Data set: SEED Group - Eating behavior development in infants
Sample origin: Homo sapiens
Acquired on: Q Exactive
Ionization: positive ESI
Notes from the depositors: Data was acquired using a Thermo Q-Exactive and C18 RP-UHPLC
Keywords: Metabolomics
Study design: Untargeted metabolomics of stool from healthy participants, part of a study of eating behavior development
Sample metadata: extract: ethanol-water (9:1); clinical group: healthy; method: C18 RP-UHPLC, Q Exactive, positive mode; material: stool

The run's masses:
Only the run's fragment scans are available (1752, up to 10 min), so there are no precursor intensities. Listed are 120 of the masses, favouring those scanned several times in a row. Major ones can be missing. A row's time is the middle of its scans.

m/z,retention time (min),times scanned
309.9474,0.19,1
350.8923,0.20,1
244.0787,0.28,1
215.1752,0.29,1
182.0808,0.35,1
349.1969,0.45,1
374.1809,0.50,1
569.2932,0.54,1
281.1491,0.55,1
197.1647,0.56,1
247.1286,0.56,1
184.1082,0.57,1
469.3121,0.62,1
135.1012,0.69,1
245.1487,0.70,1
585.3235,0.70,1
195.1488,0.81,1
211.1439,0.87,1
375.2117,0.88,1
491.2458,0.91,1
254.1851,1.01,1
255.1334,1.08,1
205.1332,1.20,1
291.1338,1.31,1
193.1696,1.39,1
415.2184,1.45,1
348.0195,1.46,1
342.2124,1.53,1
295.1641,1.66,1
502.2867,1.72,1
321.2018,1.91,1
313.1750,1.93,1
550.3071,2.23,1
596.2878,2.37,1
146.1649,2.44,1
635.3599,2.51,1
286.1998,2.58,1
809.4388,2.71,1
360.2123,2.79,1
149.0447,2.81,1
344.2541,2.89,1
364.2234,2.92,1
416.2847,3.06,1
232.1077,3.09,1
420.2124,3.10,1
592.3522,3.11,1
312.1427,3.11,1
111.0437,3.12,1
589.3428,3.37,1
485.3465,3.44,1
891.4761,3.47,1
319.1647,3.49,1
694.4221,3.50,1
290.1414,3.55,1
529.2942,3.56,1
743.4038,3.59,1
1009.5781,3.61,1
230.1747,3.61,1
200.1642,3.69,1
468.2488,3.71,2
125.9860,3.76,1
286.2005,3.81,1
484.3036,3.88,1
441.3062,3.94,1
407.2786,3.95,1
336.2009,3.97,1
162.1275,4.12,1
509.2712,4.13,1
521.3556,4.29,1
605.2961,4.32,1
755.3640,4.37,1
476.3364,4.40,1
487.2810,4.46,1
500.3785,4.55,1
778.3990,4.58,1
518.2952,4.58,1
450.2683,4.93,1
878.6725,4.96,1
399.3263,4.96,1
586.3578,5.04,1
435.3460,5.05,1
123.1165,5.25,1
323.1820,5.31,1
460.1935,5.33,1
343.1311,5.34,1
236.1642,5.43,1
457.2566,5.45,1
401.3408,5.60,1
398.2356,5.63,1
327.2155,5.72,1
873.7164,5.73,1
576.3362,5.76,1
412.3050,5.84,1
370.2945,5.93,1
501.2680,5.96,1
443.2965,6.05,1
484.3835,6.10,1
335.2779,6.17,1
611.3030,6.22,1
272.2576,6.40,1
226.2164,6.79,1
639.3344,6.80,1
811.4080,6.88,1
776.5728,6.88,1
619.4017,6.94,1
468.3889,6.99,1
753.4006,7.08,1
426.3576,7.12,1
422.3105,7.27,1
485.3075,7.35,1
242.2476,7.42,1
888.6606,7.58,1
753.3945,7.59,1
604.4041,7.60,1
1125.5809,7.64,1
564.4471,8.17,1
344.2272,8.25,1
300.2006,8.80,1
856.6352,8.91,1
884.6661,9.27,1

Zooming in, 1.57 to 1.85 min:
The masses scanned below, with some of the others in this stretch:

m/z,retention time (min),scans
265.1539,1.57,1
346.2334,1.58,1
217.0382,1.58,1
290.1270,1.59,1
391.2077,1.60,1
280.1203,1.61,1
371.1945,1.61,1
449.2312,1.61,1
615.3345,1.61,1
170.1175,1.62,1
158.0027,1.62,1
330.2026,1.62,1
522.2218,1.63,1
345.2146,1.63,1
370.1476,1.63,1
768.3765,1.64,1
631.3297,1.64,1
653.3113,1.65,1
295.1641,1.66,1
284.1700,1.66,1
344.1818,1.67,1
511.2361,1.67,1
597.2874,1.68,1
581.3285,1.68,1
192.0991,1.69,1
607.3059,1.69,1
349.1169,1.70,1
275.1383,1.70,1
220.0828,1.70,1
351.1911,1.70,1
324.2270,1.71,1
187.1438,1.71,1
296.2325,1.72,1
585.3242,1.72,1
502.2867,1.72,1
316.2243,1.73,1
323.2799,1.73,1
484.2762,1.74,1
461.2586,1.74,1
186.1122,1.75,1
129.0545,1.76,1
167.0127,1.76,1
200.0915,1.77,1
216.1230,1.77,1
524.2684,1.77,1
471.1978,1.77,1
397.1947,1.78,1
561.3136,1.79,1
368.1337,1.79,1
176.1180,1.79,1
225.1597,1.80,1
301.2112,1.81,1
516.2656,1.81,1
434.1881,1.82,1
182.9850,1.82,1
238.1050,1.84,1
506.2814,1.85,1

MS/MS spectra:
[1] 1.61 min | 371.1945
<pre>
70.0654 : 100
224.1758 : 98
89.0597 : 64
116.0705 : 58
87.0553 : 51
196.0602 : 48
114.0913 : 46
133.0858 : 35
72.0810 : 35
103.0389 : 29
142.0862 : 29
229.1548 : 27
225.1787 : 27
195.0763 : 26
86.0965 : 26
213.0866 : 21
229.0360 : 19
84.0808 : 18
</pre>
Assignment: Small ions: 116.0705 C5H10NO2+, 114.0913 C6H12NO+, 89.0597 C4H9O2+, 87.0553 C3H7N2O+, 70.0654 C4H8N+. Commonly read as 89.0597 (polyethylene glycol unit), 70.0654 (proline immonium), though other structures fit.

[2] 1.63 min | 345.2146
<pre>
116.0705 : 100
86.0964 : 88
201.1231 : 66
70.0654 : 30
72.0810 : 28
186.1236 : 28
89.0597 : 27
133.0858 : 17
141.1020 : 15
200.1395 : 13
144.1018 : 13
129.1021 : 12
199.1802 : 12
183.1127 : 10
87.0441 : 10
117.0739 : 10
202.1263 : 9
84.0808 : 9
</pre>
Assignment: C15H29N4O5+; most likely C15H28N4O5 as [M+H]+. No structure assigned. This scan alone may not settle the call. Estimated probability 0.75.

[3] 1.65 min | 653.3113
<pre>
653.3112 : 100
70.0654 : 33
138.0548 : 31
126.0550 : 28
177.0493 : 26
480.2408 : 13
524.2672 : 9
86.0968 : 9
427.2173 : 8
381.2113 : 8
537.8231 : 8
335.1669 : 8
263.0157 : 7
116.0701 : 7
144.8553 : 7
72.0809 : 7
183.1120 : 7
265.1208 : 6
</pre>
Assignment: C27H46N6NaO11+; most likely C27H46N6O11 as [M+Na]+. No structure assigned. This ion alone may not settle the call. Estimated probability 0.92.

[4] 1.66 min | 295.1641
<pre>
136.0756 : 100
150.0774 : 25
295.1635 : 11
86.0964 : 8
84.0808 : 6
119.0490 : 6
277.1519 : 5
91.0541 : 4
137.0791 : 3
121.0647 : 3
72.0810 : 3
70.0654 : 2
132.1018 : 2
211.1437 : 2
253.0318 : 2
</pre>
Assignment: Peaks explained: 136.0756 C8H10NO+, 86.0964 C5H12N+. H-Tyr-Ile-OH, CCC(C)C(NC(=O)C(N)Cc1ccc(O)cc1)C(=O)O or a close isomer (C15H22N2O4, [M+H]+). Estimated probability 0.91.
Structure candidates for C15H22N2O4 [M+H]+, most likely first:
  H-Tyr-Ile-OH, CCC(C)C(NC(=O)C(N)Cc1ccc(O)cc1)C(=O)O: 16%
  H-Tyr-Leu-OH, CC(C)CC(NC(=O)C(N)Cc1ccc(O)cc1)C(=O)O: 9%
  other: 75%

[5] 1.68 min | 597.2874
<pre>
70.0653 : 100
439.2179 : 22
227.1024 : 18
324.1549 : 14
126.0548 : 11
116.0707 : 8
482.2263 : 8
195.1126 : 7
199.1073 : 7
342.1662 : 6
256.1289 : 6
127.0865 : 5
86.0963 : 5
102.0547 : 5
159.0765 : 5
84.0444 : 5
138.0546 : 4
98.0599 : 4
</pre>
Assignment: Assigned ions: 439.2179 C20H31N4O7+, 324.1549 C15H22N3O5+, 227.1024 C10H15N2O4+, 70.0653 C4H8N+. C26H41N6O10+; most likely C26H40N6O10 as [M+H]+. No structure assigned. Estimated probability 0.98.

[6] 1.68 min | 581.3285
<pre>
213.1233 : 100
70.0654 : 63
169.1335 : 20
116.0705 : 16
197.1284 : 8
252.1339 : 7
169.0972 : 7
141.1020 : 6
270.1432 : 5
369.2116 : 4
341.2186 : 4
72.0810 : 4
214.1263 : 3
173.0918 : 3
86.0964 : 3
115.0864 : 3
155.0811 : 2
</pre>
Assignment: Assigned ions: 252.1339 C12H18N3O3+, 213.1233 C10H17N2O3+, 197.1284 C10H17N2O2+, 169.1335 C9H17N2O+, 116.0705 C5H10NO2+, 70.0654 C4H8N+. C27H45N6O8+; most likely C27H44N6O8 as [M+H]+. No structure assigned. Estimated probability 0.98. Class: Polypeptides.

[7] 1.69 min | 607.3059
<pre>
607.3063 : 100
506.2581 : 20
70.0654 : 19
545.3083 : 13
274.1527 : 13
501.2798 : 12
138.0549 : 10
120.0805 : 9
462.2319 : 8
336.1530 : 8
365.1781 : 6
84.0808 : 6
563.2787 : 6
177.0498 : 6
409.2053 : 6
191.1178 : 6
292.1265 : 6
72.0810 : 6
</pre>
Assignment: C26H44N6NaO9+; most likely C26H44N6O9 as [M+Na]+. No structure assigned. Estimated probability 0.85. Class: Polypeptides. This ion alone may not settle the call.

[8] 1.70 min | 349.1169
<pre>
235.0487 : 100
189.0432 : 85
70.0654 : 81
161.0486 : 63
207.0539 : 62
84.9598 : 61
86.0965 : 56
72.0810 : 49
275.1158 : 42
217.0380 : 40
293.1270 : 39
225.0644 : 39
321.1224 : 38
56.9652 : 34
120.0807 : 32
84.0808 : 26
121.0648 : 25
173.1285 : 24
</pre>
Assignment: Likely calcium adduct ion: CaC13H25O8+. Estimated probability 0.61.

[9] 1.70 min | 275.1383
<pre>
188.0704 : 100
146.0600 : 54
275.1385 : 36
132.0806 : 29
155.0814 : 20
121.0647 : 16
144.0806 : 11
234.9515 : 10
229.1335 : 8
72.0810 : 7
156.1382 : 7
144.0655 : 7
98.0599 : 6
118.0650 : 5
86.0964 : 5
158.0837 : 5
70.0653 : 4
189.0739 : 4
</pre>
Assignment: Likely calcium adduct ion: CaC9H26NO4Na+. Estimated probability 0.53.

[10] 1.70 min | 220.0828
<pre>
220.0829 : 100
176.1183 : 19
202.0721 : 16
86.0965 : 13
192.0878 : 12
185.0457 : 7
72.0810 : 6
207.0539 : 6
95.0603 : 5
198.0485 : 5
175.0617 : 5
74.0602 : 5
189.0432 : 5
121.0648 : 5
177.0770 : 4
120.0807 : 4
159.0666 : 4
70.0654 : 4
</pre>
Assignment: Neutral losses: H2O to 202.0721, CO to 192.0878, H2O + NH3 to 185.0457, CH3NO to 175.0617. Assigned product ions: 202.0721 C9H8N5O+, 192.0878 C8H10N5O+, 185.0457 C9H5N4O+. Tentative composition C9H10N5O2+.

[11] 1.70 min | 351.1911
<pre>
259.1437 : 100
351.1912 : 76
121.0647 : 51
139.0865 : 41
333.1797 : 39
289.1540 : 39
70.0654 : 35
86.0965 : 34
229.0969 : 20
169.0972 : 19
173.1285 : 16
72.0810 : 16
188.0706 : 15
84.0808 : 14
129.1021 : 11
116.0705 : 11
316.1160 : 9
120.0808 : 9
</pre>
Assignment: Assigned ions: 333.1797 C18H25N2O4+, 289.1540 C16H21N2O3+, 259.1437 C15H19N2O2+, 139.0865 C7H11N2O+, 121.0647 C8H9O+, 70.0654 C4H8N+. Tentative composition C18H27N2O5+. Estimated probability 0.78.

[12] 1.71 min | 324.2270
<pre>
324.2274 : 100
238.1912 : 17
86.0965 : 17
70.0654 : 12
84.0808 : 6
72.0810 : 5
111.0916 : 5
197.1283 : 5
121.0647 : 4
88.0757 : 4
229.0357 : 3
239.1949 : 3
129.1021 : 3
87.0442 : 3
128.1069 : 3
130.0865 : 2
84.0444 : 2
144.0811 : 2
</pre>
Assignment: Tentative composition C17H30N3O3+. This scan alone may not settle the call. Estimated probability 0.60.

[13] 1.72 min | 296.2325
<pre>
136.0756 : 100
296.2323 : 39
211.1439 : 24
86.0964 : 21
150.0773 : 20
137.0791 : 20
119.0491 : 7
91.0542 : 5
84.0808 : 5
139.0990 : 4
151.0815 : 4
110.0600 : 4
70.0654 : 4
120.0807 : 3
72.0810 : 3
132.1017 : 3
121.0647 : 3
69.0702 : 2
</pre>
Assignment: Small ions: 136.0756 C8H10NO+, 86.0964 C5H12N+. Commonly read as 136.0756 (tyrosine immonium), 86.0964 (leucine or isoleucine immonium), though other structures fit. Tentative formulas, best first: C16H30N3O2+ 0.17.

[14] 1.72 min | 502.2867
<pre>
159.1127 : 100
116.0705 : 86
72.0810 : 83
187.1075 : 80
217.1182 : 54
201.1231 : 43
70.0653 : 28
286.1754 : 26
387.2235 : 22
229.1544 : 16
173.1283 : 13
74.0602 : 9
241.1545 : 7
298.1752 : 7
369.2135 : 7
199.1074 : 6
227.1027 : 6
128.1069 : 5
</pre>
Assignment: Fragments: 187.1075 C8H15N2O3+, 159.1127 C7H15N2O2+, 116.0705 C5H10NO2+, 72.0810 C4H10N+. [M+H]+ of C22H39N5O8; a weak lead is CC(C)C(NC(=O)C(N)CO)C(=O)NC(C(=O)NC(C(=O)N1CCCC1C(=O)O)C(C)O)C(C)C or something close to it. Estimated probability 0.51. Class: Carboxylic acids and derivatives.
Structure candidates for C22H39N5O8 [M+H]+, most likely first:
  CC(C)C(NC(=O)C(N)CO)C(=O)NC(C(=O)NC(C(=O)N1CCCC1C(=O)O)C(C)O)C(C)C: 16%
  other: 84%

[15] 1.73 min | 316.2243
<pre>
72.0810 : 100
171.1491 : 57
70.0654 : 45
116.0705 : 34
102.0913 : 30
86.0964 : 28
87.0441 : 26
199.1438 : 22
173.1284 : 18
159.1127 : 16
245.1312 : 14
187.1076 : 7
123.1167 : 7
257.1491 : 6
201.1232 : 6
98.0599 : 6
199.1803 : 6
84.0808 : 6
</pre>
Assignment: Small ions: 171.1491 C9H19N2O+, 116.0705 C5H10NO2+, 102.0913 C5H12NO+, 72.0810 C4H10N+, 70.0654 C4H8N+. Commonly read as 70.0654 (proline immonium), though other structures fit.

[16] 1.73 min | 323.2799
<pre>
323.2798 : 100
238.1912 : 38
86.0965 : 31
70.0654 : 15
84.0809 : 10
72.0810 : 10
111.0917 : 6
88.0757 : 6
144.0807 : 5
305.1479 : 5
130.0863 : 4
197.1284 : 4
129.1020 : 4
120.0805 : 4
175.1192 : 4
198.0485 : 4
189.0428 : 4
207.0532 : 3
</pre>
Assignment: Small ions: 111.0917 C6H11N2+, 86.0965 C5H12N+, 84.0809 C5H10N+, 72.0810 C4H10N+, 70.0654 C4H8N+. Commonly read as 86.0965 (leucine or isoleucine immonium), 84.0809 (lysine or pipecolate immonium), 70.0654 (proline immonium), though other structures fit. Tentative formulas, best first: C18H35N4O+ 0.21.

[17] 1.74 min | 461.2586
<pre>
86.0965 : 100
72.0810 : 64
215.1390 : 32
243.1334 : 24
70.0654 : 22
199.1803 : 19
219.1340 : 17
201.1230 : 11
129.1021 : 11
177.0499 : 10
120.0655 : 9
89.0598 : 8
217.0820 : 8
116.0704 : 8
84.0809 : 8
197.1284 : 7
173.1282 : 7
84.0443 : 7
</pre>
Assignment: Fragment formulas: 86.0965 C5H12N+, 72.0810 C4H10N+. C20H37N4O8+; most likely C20H36N4O8 as [M+H]+. No structure assigned. Estimated probability 0.97.

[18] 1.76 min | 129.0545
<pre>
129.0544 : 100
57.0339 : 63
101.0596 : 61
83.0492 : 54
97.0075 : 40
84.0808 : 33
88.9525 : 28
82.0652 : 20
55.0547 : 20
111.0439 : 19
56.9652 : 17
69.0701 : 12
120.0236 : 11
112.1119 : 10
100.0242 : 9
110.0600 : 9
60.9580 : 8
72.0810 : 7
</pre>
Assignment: Neutral losses: H2O to 111.0439, CO to 101.0596, CH2O2 to 83.0492, C2H2O3 to 55.0547. Small ions: 111.0439 C6H7O2+, 101.0596 C5H9O2+, 83.0492 C5H7O+, 57.0339 C3H5O+, 55.0547 C4H7+.

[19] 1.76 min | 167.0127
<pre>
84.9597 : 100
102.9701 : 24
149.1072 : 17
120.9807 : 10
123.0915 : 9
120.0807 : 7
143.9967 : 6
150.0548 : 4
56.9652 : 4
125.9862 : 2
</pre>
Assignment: Likely calcium adduct ion: CaC5H7N2O2+. This scan alone may not settle the call. Estimated probability 0.84.

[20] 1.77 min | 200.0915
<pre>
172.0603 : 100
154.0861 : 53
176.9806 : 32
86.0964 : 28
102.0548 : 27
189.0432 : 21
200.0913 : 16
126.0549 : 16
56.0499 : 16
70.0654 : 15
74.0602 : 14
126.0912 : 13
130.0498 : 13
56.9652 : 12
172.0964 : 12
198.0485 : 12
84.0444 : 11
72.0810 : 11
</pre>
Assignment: Neutral losses: CO to 172.0964, C2H4 to 172.0603, CH2O2 to 154.0861, C2H2O3 to 126.0912. Fragment formulas: 172.0603 C7H10NO4+, 154.0861 C8H12NO2+, 86.0964 C5H12N+. [M+H]+ of C9H13NO4; best candidate, uncertain: 3-hydroxy-2-(pent-4-ynoylamino)butanoic acid, C#CCCC(=O)NC(C(=O)O)C(C)O. Estimated probability 0.65.
Structure candidates for C9H13NO4 [M+H]+, most likely first:
  3-hydroxy-2-(pent-4-ynoylamino)butanoic acid, C#CCCC(=O)NC(C(=O)O)C(C)O: 65%
  other: 35%

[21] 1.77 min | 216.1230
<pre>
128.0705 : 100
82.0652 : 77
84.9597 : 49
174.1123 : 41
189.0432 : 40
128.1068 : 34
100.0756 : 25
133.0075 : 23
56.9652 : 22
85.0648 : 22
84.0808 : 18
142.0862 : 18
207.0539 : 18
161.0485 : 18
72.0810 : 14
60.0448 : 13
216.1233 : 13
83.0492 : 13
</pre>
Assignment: Neutral losses: C2H2O to 174.1123, C5H8O4 to 84.0808. Assigned product ions: 174.1123 C8H16NO3+, 128.1068 C7H14NO+, 128.0705 C6H10NO2+, 82.0652 C5H8N+. C10H18NO4+; most likely C10H17NO4 as [M+H]+. No structure assigned. Estimated probability 0.74. Class: Carboxylic acids and derivatives.

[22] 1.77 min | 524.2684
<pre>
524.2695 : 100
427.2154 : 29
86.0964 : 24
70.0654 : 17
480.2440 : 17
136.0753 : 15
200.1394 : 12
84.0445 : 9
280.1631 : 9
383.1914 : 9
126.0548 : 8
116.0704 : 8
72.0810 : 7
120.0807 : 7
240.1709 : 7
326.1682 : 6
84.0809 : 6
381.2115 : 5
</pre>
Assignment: Elutes with scan 14, and together they fit one molecule, C22H39N5O8, as [M+H]+ there and [M+Na]+ here. The ion is then C22H39N5NaO8+.

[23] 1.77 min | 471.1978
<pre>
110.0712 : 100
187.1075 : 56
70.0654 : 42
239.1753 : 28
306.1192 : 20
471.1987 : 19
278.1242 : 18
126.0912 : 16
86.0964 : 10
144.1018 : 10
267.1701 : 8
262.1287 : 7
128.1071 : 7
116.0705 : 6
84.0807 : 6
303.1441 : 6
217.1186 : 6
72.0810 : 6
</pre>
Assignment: Peaks explained: 187.1075 C8H15N2O3+, 110.0712 C5H8N3+. Tentative composition C22H27N6O6+. Estimated probability 0.86.

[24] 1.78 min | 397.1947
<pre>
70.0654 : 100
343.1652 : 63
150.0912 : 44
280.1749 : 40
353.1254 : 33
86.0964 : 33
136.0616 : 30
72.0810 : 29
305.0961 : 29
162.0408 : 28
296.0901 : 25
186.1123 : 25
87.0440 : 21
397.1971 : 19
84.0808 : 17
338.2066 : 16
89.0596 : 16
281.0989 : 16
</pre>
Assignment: C19H29N2O7+; most likely C19H28N2O7 as [M+H]+. No structure assigned. This scan alone may not settle the call. Estimated probability 0.75.

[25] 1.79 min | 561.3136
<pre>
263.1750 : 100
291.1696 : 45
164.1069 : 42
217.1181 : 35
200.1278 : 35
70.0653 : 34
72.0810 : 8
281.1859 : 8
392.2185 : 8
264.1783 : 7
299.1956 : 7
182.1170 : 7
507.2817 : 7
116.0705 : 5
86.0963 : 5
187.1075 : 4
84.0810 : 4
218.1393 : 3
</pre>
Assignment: Small ions: 164.1069 C10H14NO+, 116.0705 C5H10NO2+, 72.0810 C4H10N+, 70.0653 C4H8N+. Commonly read as 70.0653 (proline immonium), though other structures fit.

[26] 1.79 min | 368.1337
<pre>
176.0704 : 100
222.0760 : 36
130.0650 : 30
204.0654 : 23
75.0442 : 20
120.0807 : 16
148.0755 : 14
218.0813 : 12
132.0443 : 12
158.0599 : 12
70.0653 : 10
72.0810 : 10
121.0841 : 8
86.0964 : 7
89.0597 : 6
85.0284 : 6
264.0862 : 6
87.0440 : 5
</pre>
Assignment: Peaks explained: 222.0760 C11H12NO4+, 204.0654 C11H10NO3+, 176.0704 C10H10NO2+, 130.0650 C9H8N+. The ion is C17H22NO8+. Estimated probability 0.98.

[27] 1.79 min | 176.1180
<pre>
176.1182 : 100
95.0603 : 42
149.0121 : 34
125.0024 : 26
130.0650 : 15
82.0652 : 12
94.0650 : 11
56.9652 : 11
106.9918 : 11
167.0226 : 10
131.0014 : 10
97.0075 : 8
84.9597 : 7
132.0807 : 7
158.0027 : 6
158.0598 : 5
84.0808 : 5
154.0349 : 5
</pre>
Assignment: Assigned ions: 130.0650 C9H8N+, 95.0603 C5H7N2+. Tentative composition C10H14N3+.

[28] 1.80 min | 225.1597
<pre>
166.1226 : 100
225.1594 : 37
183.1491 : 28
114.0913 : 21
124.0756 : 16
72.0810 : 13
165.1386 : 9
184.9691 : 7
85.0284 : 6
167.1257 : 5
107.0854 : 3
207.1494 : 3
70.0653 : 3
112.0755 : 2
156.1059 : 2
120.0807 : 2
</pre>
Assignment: Peaks explained: 183.1491 C10H19N2O+, 166.1226 C10H16NO+, 165.1386 C10H17N2+, 124.0756 C7H10NO+, 114.0913 C6H12NO+, 72.0810 C4H10N+. The ion is C12H21N2O2+. Estimated probability 1.00.

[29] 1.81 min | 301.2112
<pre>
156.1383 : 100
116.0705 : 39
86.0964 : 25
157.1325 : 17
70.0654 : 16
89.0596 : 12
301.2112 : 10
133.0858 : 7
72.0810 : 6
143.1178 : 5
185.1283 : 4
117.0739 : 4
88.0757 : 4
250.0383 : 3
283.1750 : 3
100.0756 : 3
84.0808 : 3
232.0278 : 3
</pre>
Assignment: Small ions: 156.1383 C9H18NO+, 116.0705 C5H10NO2+, 89.0596 C4H9O2+, 86.0964 C5H12N+, 70.0654 C4H8N+. Commonly read as 86.0964 (leucine or isoleucine immonium), 70.0654 (proline immonium), though other structures fit. Tentative formulas, best first: C15H29N2O4+ 0.28.

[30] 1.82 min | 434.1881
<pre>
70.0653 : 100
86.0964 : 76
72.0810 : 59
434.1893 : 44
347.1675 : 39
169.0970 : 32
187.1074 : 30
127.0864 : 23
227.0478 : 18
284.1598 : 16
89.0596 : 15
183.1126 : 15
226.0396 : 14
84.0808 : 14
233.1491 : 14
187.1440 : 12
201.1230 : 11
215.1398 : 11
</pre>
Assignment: Small ions: 169.0970 C8H13N2O2+, 127.0864 C6H11N2O+, 86.0964 C5H12N+, 72.0810 C4H10N+, 70.0653 C4H8N+. Commonly read as 86.0964 (leucine or isoleucine immonium), 70.0653 (proline immonium), though other structures fit. Tentative formulas, best first: C16H28N5O9+ 0.10.

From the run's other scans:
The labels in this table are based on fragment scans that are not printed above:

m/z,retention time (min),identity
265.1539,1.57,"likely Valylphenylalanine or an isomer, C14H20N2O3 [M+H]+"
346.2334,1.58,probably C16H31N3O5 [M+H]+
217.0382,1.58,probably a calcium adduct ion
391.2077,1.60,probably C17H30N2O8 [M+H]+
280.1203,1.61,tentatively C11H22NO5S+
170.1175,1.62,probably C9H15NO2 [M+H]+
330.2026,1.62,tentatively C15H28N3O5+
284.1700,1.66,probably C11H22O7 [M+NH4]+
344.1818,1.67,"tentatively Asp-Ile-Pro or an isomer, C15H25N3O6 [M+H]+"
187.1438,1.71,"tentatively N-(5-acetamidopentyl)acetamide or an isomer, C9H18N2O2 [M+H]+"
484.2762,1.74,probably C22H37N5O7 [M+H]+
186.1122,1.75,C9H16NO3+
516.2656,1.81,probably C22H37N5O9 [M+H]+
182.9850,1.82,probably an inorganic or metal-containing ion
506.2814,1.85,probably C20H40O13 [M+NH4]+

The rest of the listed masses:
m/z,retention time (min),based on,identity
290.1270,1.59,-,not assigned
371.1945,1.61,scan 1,not assigned
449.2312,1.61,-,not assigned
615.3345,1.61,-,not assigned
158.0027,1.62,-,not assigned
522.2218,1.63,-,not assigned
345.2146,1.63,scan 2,probably C15H28N4O5 [M+H]+
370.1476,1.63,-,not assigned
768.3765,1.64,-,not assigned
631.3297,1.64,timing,probably [M+H]+ of the molecule that gives 653.3113 (C27H46N6O11)
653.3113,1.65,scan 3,probably C27H46N6O11 [M+Na]+
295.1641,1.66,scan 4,"H-Tyr-Ile-OH or an isomer, C15H22N2O4 [M+H]+"
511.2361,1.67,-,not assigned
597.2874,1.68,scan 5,probably C26H40N6O10 [M+H]+
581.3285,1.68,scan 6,probably C27H44N6O8 [M+H]+
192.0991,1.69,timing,probably [M+Na]+ of the molecule that gives 170.1175 (C9H15NO2)
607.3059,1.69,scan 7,probably C26H44N6O9 [M+Na]+
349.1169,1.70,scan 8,probably a calcium adduct ion
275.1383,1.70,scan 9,probably a calcium adduct ion
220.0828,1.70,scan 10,tentatively C9H10N5O2+
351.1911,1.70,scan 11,tentatively C18H27N2O5+
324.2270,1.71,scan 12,tentatively C17H30N3O3+
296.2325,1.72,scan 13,not assigned
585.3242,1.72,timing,probably [M+H]+ of the molecule that gives 607.3059 (C26H44N6O9)
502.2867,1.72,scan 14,"tentatively CC(C)C(NC(=O)C(N)CO)C(=O)NC(C(=O)NC(C(=O)N1CCCC1C(=O)O)C(C)O)C(C)C or an isomer, C22H39N5O8 [M+H]+"
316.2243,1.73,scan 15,not assigned
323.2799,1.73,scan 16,not assigned
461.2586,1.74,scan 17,probably C20H36N4O8 [M+H]+
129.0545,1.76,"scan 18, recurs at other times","not assigned (perhaps background, or a peak's tail)"
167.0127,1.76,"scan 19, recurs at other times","probably a calcium adduct ion (perhaps background, or a peak's tail)"
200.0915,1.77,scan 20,"tentatively 3-hydroxy-2-(pent-4-ynoylamino)butanoic acid, C9H13NO4 [M+H]+"
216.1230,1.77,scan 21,probably C10H17NO4 [M+H]+
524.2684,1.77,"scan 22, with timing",probably [M+Na]+ of the molecule that gives 502.2867 (C22H39N5O8)
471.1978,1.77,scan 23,tentatively C22H27N6O6+
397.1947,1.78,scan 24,probably C19H28N2O7 [M+H]+
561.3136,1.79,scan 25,not assigned
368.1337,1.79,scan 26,C17H22NO8+
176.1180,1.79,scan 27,tentatively C10H14N3+
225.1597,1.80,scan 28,C12H21N2O2+
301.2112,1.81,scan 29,not assigned
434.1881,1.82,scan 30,not assigned
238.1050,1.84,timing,probably [M+Na]+ of the molecule that gives 216.1230 (C10H17NO4)

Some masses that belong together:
- At 1.62 min, 2 masses probably come from one molecule, C9H15NO2: 170.1175 [M+H]+ and 192.0991 [M+Na]+.
- At 1.65 min, 2 masses probably come from one molecule, C27H46N6O11: 653.3113 [M+Na]+ and 631.3297 [M+H]+.
- At 1.69 min, 2 masses probably come from one molecule, C26H44N6O9: 607.3059 [M+Na]+ and 585.3242 [M+H]+.
- At 1.72 min, 2 masses probably come from one molecule, tentatively CC(C)C(NC(=O)C(N)CO)C(=O)NC(C(=O)NC(C(=O)N1CCCC1C(=O)O)C(C)O)C(C)C or an isomer (C22H39N5O8): 502.2867 [M+H]+ and 524.2684 [M+Na]+.
- At 1.77 min, 2 masses probably come from one molecule, C10H17NO4: 216.1230 [M+H]+ and 238.1050 [M+Na]+.